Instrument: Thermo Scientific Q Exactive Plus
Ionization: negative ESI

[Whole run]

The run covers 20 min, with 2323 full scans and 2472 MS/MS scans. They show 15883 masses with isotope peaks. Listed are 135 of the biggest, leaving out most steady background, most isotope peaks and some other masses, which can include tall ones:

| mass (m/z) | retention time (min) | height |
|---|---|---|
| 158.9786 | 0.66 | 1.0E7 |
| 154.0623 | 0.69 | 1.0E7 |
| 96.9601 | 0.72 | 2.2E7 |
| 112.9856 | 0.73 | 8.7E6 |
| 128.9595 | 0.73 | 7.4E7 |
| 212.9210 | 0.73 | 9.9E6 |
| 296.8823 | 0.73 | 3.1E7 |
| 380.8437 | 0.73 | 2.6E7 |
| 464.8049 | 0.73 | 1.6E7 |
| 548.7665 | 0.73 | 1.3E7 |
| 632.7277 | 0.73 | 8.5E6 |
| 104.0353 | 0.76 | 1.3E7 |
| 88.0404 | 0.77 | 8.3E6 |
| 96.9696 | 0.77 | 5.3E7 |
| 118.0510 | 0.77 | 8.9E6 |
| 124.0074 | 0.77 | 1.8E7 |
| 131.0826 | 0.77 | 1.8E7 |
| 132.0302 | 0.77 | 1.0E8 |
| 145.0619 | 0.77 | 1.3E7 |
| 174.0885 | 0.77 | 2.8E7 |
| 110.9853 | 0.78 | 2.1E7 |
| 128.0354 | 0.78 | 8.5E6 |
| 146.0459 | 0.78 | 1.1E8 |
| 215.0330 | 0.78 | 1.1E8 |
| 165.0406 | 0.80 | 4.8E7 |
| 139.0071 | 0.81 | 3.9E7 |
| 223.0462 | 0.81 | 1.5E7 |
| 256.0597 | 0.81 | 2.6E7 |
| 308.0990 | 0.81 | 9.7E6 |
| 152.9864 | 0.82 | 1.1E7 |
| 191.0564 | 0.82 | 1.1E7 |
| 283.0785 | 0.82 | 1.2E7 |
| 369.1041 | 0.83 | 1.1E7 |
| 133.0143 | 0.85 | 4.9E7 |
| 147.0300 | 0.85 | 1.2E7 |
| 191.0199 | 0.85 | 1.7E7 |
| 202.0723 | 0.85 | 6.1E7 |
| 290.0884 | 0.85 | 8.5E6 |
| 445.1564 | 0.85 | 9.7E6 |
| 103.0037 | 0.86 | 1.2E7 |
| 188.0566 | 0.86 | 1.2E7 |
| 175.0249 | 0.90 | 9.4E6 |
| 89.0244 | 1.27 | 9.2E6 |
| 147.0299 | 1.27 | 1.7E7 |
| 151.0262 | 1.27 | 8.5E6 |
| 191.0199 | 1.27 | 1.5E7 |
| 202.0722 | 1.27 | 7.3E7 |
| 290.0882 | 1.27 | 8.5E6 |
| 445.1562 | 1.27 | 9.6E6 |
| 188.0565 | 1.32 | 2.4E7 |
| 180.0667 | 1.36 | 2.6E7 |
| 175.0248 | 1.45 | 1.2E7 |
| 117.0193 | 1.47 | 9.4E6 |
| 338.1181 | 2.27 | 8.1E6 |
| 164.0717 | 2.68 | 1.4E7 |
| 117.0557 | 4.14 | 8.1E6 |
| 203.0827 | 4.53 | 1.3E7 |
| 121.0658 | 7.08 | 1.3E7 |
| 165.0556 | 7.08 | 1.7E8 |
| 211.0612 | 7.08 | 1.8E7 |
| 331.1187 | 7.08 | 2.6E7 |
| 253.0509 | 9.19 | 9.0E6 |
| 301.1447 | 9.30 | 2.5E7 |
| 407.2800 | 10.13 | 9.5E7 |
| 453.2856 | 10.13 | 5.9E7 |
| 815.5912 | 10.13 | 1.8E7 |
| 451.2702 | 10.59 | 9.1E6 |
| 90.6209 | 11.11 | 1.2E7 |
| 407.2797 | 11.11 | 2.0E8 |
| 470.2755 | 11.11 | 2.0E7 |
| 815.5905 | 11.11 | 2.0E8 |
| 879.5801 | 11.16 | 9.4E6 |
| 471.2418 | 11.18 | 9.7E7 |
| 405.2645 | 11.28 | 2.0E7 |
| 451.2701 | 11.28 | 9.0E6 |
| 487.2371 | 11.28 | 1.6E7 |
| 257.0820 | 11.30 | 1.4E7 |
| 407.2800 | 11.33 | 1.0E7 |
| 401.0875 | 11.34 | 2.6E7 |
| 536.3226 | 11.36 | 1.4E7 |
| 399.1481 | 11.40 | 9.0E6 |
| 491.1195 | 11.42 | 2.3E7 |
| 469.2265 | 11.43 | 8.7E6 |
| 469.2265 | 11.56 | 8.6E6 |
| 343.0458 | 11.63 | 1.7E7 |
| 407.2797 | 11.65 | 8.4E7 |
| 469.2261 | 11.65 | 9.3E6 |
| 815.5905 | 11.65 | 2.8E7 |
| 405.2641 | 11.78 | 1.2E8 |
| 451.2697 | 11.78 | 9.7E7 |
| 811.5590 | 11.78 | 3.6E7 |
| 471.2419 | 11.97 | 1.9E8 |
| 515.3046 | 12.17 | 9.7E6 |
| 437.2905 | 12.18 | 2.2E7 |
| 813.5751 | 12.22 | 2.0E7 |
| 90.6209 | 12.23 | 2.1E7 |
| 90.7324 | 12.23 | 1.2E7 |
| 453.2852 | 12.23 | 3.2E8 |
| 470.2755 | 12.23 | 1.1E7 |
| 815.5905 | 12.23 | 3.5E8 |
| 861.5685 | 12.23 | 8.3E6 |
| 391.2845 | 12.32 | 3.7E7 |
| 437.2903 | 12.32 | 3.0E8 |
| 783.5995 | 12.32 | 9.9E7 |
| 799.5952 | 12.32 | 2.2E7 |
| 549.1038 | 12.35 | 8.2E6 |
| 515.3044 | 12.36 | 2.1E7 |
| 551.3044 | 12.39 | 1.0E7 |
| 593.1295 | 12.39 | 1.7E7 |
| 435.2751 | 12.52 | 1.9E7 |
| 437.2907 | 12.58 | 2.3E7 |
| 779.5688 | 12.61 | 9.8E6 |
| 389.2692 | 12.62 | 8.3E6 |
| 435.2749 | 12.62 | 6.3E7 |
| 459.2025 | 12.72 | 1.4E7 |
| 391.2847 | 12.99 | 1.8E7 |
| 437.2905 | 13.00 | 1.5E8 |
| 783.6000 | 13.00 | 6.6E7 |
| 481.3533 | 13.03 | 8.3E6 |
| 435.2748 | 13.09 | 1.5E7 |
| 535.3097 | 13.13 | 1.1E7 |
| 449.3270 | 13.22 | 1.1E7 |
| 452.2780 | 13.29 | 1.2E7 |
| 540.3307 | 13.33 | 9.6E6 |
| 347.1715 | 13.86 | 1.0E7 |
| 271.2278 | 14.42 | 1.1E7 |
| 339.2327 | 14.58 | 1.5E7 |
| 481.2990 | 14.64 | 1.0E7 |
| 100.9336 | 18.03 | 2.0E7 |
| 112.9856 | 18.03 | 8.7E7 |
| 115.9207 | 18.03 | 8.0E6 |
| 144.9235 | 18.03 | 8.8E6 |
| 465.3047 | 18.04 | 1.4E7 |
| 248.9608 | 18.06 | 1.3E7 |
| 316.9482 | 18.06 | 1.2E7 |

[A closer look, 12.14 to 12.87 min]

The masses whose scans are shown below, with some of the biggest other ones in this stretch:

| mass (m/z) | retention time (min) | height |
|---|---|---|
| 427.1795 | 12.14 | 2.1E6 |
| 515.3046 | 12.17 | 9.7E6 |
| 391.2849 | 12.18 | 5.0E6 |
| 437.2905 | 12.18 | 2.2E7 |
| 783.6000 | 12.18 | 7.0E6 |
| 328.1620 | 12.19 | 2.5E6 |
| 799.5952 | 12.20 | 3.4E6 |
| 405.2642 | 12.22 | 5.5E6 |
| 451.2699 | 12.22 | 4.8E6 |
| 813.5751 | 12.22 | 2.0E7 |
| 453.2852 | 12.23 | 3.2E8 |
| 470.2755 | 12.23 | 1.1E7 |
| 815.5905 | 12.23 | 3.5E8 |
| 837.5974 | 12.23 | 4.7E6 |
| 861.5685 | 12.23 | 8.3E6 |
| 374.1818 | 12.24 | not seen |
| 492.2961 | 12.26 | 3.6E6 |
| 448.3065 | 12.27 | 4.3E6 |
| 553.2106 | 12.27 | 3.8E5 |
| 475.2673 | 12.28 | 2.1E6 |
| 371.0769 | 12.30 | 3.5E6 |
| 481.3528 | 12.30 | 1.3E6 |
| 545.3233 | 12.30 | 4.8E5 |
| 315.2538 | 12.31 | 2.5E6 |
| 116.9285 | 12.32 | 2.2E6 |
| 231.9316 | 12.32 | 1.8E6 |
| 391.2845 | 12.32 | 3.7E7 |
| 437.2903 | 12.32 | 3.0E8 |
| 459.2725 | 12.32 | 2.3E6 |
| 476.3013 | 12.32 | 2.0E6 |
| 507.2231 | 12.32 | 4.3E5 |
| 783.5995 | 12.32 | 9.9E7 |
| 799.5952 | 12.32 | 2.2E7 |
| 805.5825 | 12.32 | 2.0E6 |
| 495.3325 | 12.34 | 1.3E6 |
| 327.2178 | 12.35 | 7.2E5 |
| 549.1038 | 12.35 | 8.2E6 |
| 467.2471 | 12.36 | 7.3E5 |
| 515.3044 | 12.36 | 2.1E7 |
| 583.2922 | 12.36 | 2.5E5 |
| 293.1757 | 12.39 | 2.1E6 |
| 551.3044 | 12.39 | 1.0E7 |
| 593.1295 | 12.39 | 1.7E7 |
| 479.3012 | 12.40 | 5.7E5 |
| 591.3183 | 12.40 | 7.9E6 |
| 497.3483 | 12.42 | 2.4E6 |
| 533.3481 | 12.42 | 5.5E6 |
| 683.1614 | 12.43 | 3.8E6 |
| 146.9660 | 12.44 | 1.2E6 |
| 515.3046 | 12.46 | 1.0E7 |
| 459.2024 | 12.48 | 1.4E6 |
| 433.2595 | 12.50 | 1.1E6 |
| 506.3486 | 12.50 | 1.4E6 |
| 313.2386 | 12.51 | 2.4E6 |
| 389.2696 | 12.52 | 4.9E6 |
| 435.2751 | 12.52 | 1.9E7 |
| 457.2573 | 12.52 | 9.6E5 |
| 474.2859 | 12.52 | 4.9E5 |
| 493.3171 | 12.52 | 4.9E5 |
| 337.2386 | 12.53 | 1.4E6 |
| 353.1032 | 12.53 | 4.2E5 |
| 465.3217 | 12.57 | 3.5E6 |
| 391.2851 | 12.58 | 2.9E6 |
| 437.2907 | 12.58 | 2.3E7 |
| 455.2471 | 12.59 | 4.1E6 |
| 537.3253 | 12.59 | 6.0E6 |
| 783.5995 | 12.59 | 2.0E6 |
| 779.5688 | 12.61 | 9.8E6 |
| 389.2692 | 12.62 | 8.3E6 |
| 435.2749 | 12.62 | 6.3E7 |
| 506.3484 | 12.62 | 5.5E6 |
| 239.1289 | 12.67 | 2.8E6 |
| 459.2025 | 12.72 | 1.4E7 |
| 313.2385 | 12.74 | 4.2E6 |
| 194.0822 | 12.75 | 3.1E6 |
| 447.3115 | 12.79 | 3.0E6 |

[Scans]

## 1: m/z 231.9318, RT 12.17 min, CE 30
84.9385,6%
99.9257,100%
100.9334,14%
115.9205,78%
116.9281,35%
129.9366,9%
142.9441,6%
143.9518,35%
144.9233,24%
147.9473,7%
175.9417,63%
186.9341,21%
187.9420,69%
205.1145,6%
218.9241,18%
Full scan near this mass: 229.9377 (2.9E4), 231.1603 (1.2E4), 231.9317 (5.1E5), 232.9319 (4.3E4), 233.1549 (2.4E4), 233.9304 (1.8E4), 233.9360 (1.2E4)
Reads as inorganic or metal-containing ion.

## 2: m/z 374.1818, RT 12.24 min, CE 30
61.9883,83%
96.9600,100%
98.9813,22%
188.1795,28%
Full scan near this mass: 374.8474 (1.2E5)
Ion formula probably C17H28NO8-.

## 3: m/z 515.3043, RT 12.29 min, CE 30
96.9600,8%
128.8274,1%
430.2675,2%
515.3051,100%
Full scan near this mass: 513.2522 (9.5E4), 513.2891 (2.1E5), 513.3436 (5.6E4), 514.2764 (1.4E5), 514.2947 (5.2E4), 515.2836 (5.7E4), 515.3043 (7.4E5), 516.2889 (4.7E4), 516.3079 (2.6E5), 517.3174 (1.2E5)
Ion C27H47O7S-, likely [M-H]- of C27H48O7S; structure open. Likely class: Steroids and steroid derivatives. A better scan would help confirm this.
Peak formulas, by exact mass: 515.3051 C27H47O7S- (precursor) | 96.9600 HO4S-
Chance of each structure for C27H48O7S [M-H]-: CC(CO)CCCC(C)C1CCC2C3C(O)CC4C(O)C(OS(=O)(=O)O)CCC4(C)C3CCC12C, p=0.12 | CC(CCCC(C)C1CCC2C3C(O)CC4C(O)C(O)CCC4(C)C3CCC12C)COS(=O)(=O)O, p=0.09 | CC(C)C(CCC(C)C1CC(O)C2C3CC(O)C4CC(O)CCC4(C)C3CCC12C)OS(=O)(=O)O, p=0.05 | CC(CCCC(C)C1CCC2C1(C)CCC1C3(C)CCC(O)CC3CC(O)C12O)COS(=O)(=O)O, p=0.04 | not listed, p=0.70

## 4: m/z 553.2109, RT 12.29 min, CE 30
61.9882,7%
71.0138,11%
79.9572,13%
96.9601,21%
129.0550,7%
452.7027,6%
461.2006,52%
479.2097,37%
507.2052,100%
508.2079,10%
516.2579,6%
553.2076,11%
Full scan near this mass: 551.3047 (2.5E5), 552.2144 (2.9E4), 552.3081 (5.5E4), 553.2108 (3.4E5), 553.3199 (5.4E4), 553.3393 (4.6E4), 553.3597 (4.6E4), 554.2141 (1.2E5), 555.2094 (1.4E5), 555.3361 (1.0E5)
Neutral losses: CH2O2 to 507.2052, C2H2O3 to 479.2097. Ranked ion formulas (unconfirmed): C27H37O10S- 0.28. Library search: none.

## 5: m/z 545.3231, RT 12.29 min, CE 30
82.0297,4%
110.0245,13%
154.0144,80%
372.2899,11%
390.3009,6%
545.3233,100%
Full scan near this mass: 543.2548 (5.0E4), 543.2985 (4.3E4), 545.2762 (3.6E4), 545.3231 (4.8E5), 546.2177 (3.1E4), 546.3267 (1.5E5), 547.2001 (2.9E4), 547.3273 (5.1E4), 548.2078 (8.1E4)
Ion C30H45N2O7-, likely [M-H]- of C30H46N2O7; structure open. Likely class: Steroids and steroid derivatives.
Peak formulas, by exact mass: 545.3233 C30H45N2O7- (precursor) | 390.3009 C24H40NO3- | 372.2899 C24H38NO2- | 154.0144 C6H4NO4- | 110.0245 C5H4NO2- | 82.0297 C4H4NO-

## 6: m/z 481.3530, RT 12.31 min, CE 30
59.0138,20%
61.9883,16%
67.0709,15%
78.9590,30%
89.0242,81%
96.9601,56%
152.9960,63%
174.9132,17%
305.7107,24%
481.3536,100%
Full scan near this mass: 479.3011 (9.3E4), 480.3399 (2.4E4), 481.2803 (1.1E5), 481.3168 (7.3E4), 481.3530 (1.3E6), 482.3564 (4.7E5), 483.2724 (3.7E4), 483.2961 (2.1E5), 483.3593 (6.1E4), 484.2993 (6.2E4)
Formula: undetermined. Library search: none.

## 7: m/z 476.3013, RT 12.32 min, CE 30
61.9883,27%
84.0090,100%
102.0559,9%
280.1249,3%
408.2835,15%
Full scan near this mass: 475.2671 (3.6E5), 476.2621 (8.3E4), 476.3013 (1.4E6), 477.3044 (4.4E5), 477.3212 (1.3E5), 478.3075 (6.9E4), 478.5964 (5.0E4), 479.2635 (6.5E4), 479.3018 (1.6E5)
Composition C27H42NO6-; not identified further. Another ion of the same compound would help confirm this.
Peak formulas, by exact mass: 102.0559 C4H8NO2- | 84.0090 C3H2NO2-

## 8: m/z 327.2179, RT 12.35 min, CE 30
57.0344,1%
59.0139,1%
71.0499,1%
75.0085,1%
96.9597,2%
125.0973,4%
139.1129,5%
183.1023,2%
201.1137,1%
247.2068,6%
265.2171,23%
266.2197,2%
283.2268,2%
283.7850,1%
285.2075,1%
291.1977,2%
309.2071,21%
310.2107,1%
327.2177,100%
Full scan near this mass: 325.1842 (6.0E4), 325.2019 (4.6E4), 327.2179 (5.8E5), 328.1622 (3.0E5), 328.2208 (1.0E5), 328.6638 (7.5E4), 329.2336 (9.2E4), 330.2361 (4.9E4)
Level 3: related to the [M-H]- ion of 4-Oxododecanedioic acid, O=C(O)CCCCCCCC(=O)CCC(=O)O, with +C6H12 (+84.0939 Da). Formula C18H32O5, [M-H]-. Treat the relationship as a lead only.
Peak formulas, by exact mass: 327.2177 C18H31O5- (precursor) | 309.2071 C18H29O4- (H2O lost) | 285.2075 C16H29O4- (C2H2O lost) | 283.2268 C17H31O3- (CO2 lost) | 265.2171 C17H29O2- (CH2O3 lost) | 247.2068 C17H27O- (CH4O4 lost) | 201.1137 C10H17O4- | 183.1023 C10H15O3- | 139.1129 C9H15O- | 125.0973 C8H13O- | 71.0499 C4H7O- | 59.0139 C2H3O2- | 57.0344 C3H5O-

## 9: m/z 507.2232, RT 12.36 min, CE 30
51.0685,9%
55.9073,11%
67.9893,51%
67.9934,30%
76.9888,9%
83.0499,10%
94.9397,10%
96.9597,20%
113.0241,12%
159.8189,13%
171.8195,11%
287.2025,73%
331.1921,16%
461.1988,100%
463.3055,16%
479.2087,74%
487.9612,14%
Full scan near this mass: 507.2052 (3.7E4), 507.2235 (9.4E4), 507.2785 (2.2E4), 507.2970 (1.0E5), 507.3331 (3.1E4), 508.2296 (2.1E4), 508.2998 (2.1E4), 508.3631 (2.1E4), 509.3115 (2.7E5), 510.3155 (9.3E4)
Composition C26H35O10-; not identified further. A better scan would help confirm this. The spectrum may be mixed.

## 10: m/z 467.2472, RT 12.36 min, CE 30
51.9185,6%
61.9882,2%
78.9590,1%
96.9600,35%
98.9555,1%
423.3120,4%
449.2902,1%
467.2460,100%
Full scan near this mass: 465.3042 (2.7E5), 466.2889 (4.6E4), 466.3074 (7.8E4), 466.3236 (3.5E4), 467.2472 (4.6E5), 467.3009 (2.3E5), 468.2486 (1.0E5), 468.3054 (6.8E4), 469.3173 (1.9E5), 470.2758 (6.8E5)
Ion C25H39O6S-, likely [M-H]- of C25H40O6S; structure open.
Peak formulas, by exact mass: 467.2460 C25H39O6S- (precursor) | 96.9600 HO4S-
Chance of each structure for C25H40O6S [M-H]-: halisulfate 9, CC1CCC2C(=CCCC2(C)C)C1(C)CCC(CCCC1=CC(=O)OC1)COS(=O)(=O)O, p=0.43 | CC1CCC2C(=CCCC2(C)C)C1(C)CCC(CCCC1=CCOC1=O)COS(=O)(=O)O, p=0.06 | not listed, p=0.51

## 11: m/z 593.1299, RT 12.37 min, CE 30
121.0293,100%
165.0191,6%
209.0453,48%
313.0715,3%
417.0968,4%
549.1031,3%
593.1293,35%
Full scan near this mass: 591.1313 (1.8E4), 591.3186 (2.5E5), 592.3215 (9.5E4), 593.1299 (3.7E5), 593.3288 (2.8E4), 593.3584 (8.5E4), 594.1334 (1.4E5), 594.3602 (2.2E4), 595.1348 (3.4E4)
Composition C30H25O13-; not identified further.
Peak formulas, by exact mass: 593.1293 C30H25O13- (precursor) | 209.0453 C10H9O5- | 165.0191 C8H5O4- | 121.0293 C7H5O2-

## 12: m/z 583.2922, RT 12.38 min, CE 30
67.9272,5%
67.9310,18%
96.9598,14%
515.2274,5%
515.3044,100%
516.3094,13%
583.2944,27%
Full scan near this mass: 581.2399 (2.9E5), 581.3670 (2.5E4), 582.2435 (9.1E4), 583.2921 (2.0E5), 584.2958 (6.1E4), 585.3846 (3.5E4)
Appears at about the same time as scan 3, and the two masses fit one molecule, C27H48O7S, as [M-H]- there and [M-H+HCOONa]- here. The ion is then C28H48NaO9S-.
Peak formulas, by exact mass: 583.2944 C28H48NaO9S- (precursor) | 515.3044 C27H47O7S- (CHNaO2 lost) | 515.2274 C23H40NaO9S- (C5H8 lost) | 96.9598 HO4S-

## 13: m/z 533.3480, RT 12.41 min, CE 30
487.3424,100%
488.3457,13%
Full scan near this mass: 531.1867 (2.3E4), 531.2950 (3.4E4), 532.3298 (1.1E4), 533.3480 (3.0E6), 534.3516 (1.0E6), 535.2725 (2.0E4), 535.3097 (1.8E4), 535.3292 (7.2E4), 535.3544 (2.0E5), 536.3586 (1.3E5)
Composition C31H49O7-; not identified further. Likely class: Prenol lipids.
Peak formulas, by exact mass: 487.3424 C30H47O5- (CH2O2 lost)

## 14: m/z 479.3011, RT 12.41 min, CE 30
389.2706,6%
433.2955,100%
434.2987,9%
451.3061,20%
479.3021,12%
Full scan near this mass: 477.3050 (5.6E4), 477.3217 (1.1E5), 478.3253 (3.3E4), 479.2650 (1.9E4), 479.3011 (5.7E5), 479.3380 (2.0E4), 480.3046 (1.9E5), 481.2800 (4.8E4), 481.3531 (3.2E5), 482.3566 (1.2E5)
Composition C27H43O7-; not identified further. Likely class: Steroids and steroid derivatives.
Peak formulas, by exact mass: 479.3021 C27H43O7- (precursor) | 451.3061 C26H43O6- (CO lost) | 433.2955 C26H41O5- (CH2O2 lost) | 389.2706 C24H37O4- (C3H6O3 lost)

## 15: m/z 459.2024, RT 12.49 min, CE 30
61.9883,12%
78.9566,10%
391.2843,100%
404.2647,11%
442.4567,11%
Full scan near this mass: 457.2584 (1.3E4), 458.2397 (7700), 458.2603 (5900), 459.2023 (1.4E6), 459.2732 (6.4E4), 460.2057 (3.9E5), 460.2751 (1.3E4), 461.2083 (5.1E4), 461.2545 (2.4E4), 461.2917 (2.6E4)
Ion formula probably C25H31O8-. A better scan would help confirm this.

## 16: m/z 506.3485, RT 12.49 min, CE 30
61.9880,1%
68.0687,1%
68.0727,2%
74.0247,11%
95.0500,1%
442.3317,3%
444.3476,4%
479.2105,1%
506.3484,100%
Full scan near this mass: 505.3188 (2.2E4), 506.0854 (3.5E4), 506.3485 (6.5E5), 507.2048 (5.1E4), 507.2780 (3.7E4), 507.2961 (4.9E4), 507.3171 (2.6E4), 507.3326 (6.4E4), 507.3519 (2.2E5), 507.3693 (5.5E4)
Ion formula probably C29H48NO6-. Likely class: Steroids and steroid derivatives.
Peak formulas, by exact mass: 506.3484 C29H48NO6- (precursor) | 444.3476 C28H46NO3- (CH2O3 lost) | 442.3317 C28H44NO3- (CH2O2 + H2O lost) | 95.0500 C6H7O- | 74.0247 C2H4NO2-

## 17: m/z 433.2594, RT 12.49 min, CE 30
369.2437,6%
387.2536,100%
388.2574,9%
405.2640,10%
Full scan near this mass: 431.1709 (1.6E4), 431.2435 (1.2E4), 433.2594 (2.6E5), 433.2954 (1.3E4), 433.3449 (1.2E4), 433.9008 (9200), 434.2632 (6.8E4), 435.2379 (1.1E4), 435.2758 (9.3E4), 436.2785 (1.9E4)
Ion formula probably C25H37O6-. Likely class: Steroids and steroid derivatives.
Peak formulas, by exact mass: 405.2640 C24H37O5- (CO lost) | 387.2536 C24H35O4- (CH2O2 lost) | 369.2437 C24H33O3- (CH2O2 + H2O lost)

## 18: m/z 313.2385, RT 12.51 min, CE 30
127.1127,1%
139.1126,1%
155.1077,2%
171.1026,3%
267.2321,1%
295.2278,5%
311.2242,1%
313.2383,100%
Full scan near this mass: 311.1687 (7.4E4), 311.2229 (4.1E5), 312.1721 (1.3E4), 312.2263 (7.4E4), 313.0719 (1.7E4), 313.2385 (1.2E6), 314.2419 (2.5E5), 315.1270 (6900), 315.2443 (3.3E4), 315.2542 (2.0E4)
Composition C18H33O4-; not identified further. Likely class: Fatty Acyls.
Peak formulas, by exact mass: 313.2383 C18H33O4- (precursor) | 295.2278 C18H31O3- (H2O lost) | 267.2321 C17H31O2- (CH2O2 lost) | 171.1026 C9H15O3- | 155.1077 C9H15O2- | 139.1126 C9H15O- | 127.1127 C8H15O-

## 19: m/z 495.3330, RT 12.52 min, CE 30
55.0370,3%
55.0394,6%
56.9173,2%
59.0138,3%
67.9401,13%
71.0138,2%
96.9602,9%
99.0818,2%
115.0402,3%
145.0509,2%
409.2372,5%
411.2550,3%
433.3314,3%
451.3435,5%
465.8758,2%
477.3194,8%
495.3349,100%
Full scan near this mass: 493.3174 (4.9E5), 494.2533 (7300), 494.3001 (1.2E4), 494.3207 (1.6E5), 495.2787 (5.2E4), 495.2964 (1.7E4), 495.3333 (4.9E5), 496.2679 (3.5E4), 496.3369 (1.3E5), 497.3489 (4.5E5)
Ion formula probably C28H47O7-. A better scan would help confirm this.

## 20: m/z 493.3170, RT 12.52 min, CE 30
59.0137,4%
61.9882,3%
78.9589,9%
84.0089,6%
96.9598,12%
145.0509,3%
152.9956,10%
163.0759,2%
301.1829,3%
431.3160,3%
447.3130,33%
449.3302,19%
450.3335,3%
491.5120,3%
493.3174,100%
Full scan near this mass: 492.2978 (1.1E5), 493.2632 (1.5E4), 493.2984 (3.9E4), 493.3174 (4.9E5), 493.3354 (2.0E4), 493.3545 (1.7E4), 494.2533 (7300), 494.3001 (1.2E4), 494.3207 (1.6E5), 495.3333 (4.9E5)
Ion formula probably C28H45O7-.

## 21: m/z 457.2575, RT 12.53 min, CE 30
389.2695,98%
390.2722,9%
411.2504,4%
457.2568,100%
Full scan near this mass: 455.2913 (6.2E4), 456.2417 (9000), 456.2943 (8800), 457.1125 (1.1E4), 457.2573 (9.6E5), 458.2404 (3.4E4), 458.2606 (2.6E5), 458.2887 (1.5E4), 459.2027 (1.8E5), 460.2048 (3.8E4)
Ion formula probably C25H38NaO6-. Another ion of the same compound would help confirm this.
Peak formulas, by exact mass: 457.2568 C25H38NaO6- (precursor) | 389.2695 C24H37O4- (CHNaO2 lost)

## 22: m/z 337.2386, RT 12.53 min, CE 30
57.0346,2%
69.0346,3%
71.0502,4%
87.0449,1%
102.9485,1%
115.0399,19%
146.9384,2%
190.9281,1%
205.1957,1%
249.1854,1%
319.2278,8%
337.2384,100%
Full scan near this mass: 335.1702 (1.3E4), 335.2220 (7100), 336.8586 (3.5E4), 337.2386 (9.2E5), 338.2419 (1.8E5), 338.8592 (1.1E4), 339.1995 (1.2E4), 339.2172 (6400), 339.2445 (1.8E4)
Ion C20H33O4-, likely [M-H]- of C20H34O4; structure open.
Peak formulas, by exact mass: 337.2384 C20H33O4- (precursor) | 319.2278 C20H31O3- (H2O lost) | 249.1854 C16H25O2- (C4H8O2 lost) | 115.0399 C5H7O3- | 87.0449 C4H7O2- | 71.0502 C4H7O- | 69.0346 C4H5O- | 57.0346 C3H5O-

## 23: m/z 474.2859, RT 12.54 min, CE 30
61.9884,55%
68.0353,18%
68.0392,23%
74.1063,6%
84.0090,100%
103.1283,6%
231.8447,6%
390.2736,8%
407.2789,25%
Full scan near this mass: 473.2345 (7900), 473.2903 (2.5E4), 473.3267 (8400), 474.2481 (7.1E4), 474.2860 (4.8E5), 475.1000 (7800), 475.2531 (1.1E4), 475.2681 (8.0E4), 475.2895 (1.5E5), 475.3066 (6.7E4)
Ion formula probably C27H40NO6-. A better scan would help confirm this.
Peak formulas, by exact mass: 407.2789 C24H39O5- (C3HNO lost) | 84.0090 C3H2NO2-

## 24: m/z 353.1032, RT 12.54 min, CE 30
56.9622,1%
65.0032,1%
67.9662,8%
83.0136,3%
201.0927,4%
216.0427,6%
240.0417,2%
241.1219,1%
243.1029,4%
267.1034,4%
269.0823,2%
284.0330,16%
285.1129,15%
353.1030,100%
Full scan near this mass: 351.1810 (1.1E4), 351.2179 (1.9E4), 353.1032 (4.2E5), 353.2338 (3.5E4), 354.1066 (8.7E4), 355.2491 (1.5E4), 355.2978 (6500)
[M-H]-, C20H18O6, CC(C)=CCc1c(O)ccc(-c2coc3cc(O)cc(O)c3c2=O)c1O, Licoisoflavone A [level 2] No standard was run, so an isomer is possible. Class: Phenylpropanoids and polyketides / Isoflavonoids.
Peak formulas, by exact mass: 353.1030 C20H17O6- (precursor) | 284.0330 C15H8O6-• | 269.0823 C16H13O4- (C4H4O2 lost) | 267.1034 C17H15O3- (C3H2O3 lost) | 240.0417 C14H8O4-• | 216.0427 C12H8O4-• | 201.0927 C13H13O2- | 83.0136 C4H3O2- | 65.0032 C4HO-

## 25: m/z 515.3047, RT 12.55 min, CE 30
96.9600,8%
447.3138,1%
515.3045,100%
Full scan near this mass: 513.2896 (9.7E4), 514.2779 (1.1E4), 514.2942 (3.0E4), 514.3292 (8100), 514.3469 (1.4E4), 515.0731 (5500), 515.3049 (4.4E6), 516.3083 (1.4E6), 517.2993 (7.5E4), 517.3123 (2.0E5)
Ion formula probably C27H47O7S-. Likely class: Steroids and steroid derivatives.
Peak formulas, by exact mass: 515.3045 C27H47O7S- (precursor) | 96.9600 HO4S-
Chance of each structure for C27H48O7S [M-H]-: CC(CO)CCCC(C)C1CCC2C3C(O)CC4C(O)C(OS(=O)(=O)O)CCC4(C)C3CCC12C, p=0.13 | CC(CCCC(C)C1CCC2C3C(O)CC4C(O)C(O)CCC4(C)C3CCC12C)COS(=O)(=O)O, p=0.07 | CC(C)C(CCC(C)C1CC(O)C2C3CC(O)C4CC(O)CCC4(C)C3CCC12C)OS(=O)(=O)O, p=0.06 | CC(CCCC(C)C1CCC2C1(C)CCC1C3(C)CCC(O)CC3CC(O)C12O)COS(=O)(=O)O, p=0.05 | not listed, p=0.69

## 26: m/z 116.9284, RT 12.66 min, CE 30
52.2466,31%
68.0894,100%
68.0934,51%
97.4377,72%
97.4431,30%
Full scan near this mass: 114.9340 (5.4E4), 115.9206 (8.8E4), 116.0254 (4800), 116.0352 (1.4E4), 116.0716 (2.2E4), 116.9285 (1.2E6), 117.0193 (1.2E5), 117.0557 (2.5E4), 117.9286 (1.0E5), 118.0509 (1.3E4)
Reads as inorganic or metal-containing ion. A better scan would help confirm this.

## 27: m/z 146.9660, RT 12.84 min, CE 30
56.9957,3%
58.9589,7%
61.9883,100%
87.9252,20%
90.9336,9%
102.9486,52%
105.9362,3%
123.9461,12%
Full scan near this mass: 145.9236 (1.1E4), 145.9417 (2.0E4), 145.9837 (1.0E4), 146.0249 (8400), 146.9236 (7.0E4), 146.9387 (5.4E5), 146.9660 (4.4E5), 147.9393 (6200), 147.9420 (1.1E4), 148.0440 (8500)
Reads as inorganic or metal-containing ion. The spectrum may be mixed.

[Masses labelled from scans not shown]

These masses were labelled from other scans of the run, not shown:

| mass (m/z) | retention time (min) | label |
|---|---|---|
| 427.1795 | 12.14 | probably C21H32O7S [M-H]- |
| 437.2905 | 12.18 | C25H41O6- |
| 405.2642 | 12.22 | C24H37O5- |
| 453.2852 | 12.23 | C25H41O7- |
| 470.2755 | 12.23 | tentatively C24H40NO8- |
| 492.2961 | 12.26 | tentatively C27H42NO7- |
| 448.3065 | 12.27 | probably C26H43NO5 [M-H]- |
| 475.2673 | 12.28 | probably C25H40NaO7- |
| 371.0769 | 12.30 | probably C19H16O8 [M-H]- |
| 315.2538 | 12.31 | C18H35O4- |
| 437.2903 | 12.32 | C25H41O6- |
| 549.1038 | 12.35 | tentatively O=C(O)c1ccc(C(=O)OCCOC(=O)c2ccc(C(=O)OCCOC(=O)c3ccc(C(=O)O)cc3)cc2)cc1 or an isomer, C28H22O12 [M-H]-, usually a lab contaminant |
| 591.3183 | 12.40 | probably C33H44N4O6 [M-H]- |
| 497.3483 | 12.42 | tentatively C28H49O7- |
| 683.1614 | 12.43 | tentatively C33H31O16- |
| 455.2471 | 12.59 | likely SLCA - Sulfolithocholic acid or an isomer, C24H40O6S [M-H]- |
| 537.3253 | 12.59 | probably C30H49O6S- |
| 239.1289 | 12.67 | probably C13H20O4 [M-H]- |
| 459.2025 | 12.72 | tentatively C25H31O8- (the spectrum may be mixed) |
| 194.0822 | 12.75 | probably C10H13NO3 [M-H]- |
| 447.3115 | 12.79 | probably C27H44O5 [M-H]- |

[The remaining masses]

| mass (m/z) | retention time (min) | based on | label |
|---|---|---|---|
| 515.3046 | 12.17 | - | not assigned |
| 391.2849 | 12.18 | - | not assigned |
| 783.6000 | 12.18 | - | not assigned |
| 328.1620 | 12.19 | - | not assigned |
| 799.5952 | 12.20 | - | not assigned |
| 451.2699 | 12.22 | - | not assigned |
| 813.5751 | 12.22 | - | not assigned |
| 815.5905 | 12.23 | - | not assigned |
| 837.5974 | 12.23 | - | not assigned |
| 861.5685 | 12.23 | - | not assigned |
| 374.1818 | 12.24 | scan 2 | tentatively C17H28NO8- (not in the survey scan, so doubtful) |
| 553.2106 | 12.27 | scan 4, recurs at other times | not assigned (perhaps background, or a peak's tail) |
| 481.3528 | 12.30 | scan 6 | not assigned |
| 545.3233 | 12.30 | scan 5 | probably C30H46N2O7 [M-H]- |
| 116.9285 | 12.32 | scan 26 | probably an inorganic or metal-containing ion |
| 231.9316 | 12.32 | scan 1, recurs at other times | probably an inorganic or metal-containing ion (perhaps background, or a peak's tail) |
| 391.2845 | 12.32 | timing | probably [M-H]- of the molecule that gives 437.2903 (C24H40O4) |
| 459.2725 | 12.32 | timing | probably [M-H+HCOONa]- of the molecule that gives 437.2903 (C24H40O4) |
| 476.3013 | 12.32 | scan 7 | probably C27H42NO6- |
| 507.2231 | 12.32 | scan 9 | probably C26H35O10- (the spectrum may be mixed) |
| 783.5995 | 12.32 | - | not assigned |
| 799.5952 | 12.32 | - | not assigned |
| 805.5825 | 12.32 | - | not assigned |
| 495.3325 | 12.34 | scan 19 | tentatively C28H47O7- |
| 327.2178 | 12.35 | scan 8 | probably C18H32O5 [M-H]- |
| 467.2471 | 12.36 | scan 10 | probably C25H40O6S [M-H]- |
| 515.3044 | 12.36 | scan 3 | probably C27H48O7S [M-H]- |
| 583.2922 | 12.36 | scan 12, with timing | probably [M-H+HCOONa]- of the molecule that gives 515.3044 (C27H48O7S) |
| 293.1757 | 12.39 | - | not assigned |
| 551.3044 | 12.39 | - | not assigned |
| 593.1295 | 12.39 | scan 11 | C30H25O13- |
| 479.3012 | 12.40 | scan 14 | C27H43O7- |
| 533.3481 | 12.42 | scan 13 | C31H49O7- |
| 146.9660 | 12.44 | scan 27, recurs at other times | probably an inorganic or metal-containing ion (perhaps background, or a peak's tail) |
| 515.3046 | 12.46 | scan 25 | tentatively C27H47O7S- |
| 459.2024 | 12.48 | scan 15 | tentatively C25H31O8- |
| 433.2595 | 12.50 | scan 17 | tentatively C25H37O6- |
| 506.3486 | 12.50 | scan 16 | tentatively C29H48NO6- |
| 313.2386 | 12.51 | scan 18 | C18H33O4- |
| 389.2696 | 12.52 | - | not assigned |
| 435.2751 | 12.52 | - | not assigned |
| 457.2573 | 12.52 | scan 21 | tentatively C25H38NaO6- |
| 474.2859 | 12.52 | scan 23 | tentatively C27H40NO6- |
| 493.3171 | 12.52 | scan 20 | tentatively C28H45O7- |
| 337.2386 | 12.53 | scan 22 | probably C20H34O4 [M-H]- |
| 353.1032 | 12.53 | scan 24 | putatively Licoisoflavone A, C20H18O6 [M-H]- |
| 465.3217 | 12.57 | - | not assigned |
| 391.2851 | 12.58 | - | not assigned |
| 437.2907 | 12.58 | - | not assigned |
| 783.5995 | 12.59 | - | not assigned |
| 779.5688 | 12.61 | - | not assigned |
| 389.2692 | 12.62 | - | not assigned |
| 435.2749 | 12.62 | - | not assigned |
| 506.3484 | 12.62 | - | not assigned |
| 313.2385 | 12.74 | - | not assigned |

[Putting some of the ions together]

- At 12.32 min, 3 masses probably come from one molecule, C24H40O4: 437.2903 [M+HCOO]-, 391.2845 [M-H]- and 459.2725 [M-H+HCOONa]-.
- At 12.36 min, 2 masses probably come from one molecule, C27H48O7S: 515.3044 [M-H]- and 583.2922 [M-H+HCOONa]-.